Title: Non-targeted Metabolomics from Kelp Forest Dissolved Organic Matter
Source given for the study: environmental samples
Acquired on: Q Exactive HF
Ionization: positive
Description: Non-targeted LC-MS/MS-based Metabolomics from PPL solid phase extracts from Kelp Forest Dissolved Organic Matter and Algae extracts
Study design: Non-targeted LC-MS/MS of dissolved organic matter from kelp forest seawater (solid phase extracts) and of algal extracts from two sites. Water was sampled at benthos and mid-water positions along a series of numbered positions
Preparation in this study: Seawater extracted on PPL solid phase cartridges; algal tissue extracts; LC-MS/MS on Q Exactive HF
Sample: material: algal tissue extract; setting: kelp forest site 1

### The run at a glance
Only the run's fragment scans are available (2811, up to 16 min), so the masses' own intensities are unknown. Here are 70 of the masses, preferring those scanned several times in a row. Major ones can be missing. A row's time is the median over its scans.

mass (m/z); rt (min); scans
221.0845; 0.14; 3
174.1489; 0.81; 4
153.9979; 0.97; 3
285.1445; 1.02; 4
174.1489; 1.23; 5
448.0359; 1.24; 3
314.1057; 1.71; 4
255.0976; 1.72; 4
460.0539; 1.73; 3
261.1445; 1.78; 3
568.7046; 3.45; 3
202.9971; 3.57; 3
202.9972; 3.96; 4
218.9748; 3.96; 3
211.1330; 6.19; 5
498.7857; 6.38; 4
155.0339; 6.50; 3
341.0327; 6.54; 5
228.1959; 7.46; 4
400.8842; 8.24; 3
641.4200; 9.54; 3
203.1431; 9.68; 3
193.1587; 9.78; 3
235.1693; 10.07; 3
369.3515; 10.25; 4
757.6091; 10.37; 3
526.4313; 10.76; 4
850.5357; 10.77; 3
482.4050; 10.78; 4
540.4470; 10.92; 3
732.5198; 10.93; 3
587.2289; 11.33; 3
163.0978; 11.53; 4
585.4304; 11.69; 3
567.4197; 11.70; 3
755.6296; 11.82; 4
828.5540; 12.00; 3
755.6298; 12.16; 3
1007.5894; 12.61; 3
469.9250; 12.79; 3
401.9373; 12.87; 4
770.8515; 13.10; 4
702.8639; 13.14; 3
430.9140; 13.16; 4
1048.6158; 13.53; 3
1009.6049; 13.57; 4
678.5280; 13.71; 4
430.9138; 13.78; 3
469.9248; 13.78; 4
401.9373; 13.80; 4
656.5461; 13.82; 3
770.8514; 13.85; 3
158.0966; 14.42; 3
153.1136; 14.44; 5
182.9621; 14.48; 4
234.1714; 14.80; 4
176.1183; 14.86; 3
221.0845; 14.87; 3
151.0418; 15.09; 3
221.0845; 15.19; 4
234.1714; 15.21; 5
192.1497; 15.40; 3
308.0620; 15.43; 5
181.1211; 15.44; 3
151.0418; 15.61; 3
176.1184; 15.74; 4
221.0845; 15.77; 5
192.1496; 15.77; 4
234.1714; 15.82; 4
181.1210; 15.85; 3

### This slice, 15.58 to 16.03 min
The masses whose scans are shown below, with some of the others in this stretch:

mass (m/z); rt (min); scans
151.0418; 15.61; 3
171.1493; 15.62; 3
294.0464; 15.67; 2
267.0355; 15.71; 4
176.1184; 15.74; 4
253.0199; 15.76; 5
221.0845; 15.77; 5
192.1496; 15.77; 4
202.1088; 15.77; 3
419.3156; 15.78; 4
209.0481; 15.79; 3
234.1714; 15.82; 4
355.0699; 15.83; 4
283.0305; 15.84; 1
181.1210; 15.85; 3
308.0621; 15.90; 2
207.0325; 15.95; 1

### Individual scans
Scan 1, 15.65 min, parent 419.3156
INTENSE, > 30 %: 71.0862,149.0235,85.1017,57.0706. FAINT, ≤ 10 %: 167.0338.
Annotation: Ion C26H43O4+, likely [M+H]+ of C26H42O4; structure open. Confidence 0.98. Class: Benzene and substituted derivatives.
Annotated peaks: 57.0706 C4H9+ | 71.0862 C5H11+ | 85.1017 C6H13+ | 149.0235 C8H5O3+ | 167.0338 C8H7O4+

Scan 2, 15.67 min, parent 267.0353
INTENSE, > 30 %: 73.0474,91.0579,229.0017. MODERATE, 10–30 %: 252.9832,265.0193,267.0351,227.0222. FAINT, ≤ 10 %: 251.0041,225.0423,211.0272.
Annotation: Reads as metal adduct ion. This scan alone may not settle the call. Confidence 0.95.

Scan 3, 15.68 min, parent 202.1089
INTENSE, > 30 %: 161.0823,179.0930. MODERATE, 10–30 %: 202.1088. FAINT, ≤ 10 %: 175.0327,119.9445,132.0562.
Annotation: Tentative composition C10H12N5+. Confidence 0.52.
Annotated peaks: 132.0562 C7H6N3+ | 161.0823 C8H9N4+ | 202.1088 C10H12N5+ (precursor)

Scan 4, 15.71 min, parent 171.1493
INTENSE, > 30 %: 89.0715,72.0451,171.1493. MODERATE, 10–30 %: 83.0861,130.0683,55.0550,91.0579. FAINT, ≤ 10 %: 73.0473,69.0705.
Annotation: Ion C9H19N2O+, likely [M+H]+ of C9H18N2O; structure open. Confidence 0.89.
Structure candidates for C9H18N2O [M+H]+, most likely first: 3-Cyclohexyl-1,1-dimethylurea, CN(C)C(=O)NC1CCCCC1: 15% | none of these: 85%
Annotated peaks: 55.0550 C4H7+ | 69.0705 C5H9+ | 72.0451 C3H6NO+ | 83.0861 C6H11+ | 89.0715 C3H9N2O+ | 171.1493 C9H19N2O+ (precursor)

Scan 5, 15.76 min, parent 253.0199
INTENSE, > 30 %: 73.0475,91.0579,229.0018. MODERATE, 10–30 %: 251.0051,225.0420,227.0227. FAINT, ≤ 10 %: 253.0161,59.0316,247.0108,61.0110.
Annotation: Reads as iron adduct ion (FeC7H17O4S+). Confidence 0.92.

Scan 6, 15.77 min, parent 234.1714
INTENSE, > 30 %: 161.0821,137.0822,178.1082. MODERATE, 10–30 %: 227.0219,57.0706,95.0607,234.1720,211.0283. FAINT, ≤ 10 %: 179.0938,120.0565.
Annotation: Ion C12H20N5+, likely [M+H]+ of C12H19N5; structure open. Confidence 0.75.
Annotated peaks: 57.0706 C4H9+ | 95.0607 C5H7N2+ | 120.0565 C6H6N3+ | 137.0822 C6H9N4+ | 161.0821 C8H9N4+ | 178.1082 C8H12N5+ | 234.1720 C12H20N5+ (precursor)

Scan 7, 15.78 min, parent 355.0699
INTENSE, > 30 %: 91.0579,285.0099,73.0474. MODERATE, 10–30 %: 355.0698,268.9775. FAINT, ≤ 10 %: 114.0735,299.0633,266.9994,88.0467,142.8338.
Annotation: Reads as siloxane background ion. Confidence 0.95.

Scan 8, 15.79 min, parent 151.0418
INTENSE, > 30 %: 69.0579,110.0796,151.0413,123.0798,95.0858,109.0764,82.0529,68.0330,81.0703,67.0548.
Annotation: No confident formula. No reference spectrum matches.

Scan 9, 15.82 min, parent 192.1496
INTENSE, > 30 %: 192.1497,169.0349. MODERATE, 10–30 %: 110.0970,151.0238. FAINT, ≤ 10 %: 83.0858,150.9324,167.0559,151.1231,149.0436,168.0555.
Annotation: Tentative composition C11H18N3+.

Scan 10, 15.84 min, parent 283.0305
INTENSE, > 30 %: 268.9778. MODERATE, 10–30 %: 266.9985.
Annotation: Reads as inorganic or metal-containing ion. Confidence 0.80.

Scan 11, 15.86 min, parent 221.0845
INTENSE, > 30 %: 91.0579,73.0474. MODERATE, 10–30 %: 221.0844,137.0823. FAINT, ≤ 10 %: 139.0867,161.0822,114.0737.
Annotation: Reads as metal adduct ion. Confidence 0.97.

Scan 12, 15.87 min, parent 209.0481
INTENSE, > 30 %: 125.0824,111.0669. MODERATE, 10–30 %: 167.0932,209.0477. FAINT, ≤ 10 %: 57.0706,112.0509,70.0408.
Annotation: By mass alone: 111.0669 C4H7N4+. No confident formula. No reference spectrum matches.

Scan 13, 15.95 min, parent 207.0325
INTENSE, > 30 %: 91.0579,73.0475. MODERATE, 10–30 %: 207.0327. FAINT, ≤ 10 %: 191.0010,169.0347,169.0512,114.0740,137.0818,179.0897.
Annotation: Reads as metal adduct ion. Confidence 0.89.

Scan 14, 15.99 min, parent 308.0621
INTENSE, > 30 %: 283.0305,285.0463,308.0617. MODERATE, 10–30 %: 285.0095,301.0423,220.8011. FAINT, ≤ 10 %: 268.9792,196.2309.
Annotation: Reads as metal adduct ion. Confidence 0.62.

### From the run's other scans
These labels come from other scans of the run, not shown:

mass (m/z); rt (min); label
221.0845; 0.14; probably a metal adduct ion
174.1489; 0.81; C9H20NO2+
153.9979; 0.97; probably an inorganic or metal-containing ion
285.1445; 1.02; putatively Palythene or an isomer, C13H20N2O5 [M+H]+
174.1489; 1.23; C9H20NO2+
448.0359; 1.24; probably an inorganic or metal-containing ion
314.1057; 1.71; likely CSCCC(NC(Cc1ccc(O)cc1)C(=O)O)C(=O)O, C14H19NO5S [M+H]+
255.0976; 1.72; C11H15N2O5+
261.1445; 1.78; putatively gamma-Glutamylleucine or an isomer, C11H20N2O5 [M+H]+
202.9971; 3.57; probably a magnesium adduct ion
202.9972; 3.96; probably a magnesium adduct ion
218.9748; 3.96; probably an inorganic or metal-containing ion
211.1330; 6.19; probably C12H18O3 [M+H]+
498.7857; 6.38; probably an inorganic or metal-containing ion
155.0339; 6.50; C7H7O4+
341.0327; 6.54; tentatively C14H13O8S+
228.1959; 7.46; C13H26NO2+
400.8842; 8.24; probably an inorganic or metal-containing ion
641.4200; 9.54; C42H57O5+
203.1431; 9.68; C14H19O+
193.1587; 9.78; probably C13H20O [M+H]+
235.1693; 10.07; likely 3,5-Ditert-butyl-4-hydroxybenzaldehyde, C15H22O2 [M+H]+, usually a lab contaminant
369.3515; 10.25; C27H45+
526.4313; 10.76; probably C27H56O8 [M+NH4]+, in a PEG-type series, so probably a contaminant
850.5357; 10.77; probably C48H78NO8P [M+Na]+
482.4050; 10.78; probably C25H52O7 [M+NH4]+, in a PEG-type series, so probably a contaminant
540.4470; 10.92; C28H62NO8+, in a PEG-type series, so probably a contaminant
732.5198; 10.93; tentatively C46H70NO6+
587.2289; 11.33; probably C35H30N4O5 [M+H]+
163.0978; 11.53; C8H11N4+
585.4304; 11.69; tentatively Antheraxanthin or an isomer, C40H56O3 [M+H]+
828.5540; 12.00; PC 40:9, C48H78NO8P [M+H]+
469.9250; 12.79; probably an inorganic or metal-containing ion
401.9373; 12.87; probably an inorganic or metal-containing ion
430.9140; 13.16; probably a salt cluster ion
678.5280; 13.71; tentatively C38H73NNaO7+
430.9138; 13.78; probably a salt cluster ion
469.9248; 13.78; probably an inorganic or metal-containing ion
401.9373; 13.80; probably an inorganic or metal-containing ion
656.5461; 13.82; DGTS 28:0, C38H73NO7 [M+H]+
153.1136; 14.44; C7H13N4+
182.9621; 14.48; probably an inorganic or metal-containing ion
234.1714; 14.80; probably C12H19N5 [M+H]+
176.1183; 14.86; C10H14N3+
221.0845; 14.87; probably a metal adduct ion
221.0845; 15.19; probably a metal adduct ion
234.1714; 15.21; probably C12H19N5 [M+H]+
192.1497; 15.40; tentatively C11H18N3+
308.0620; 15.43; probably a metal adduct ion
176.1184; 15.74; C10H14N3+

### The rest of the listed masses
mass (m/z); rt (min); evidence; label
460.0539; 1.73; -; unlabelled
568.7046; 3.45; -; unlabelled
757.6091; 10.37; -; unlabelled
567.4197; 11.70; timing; probably [M+H-H2O]+ of the molecule that gives 585.4304 (tentatively Antheraxanthin or an isomer)
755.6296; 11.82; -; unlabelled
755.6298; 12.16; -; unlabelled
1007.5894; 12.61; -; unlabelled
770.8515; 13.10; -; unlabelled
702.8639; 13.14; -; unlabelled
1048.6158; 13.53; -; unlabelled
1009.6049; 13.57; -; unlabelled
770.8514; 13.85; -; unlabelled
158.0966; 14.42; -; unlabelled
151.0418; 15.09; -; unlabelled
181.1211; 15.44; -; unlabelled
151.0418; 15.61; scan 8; unlabelled
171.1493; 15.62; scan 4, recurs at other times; probably C9H18N2O [M+H]+ (perhaps background, or a peak's tail)
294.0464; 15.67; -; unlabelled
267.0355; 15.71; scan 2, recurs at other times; probably a metal adduct ion (perhaps background, or a peak's tail)
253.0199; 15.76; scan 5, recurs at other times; probably an iron adduct ion (perhaps background, or a peak's tail)
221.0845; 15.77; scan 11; probably a metal adduct ion
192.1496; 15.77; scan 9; tentatively C11H18N3+
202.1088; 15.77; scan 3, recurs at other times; tentatively C10H12N5+ (perhaps background, or a peak's tail)
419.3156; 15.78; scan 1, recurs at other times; probably C26H42O4 [M+H]+ (perhaps background, or a peak's tail)
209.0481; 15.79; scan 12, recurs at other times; unlabelled (perhaps background, or a peak's tail)
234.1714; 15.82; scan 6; probably C12H19N5 [M+H]+
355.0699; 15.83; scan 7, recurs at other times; probably a siloxane background ion (perhaps background, or a peak's tail)
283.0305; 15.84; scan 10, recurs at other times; probably an inorganic or metal-containing ion (perhaps background, or a peak's tail)
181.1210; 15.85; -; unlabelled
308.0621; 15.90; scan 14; probably a metal adduct ion
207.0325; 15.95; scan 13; probably a metal adduct ion

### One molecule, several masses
- At 11.69 min, 2 masses probably come from one molecule, tentatively Antheraxanthin or an isomer (C40H56O3): 585.4304 [M+H]+ and 567.4197 [M+H-H2O]+.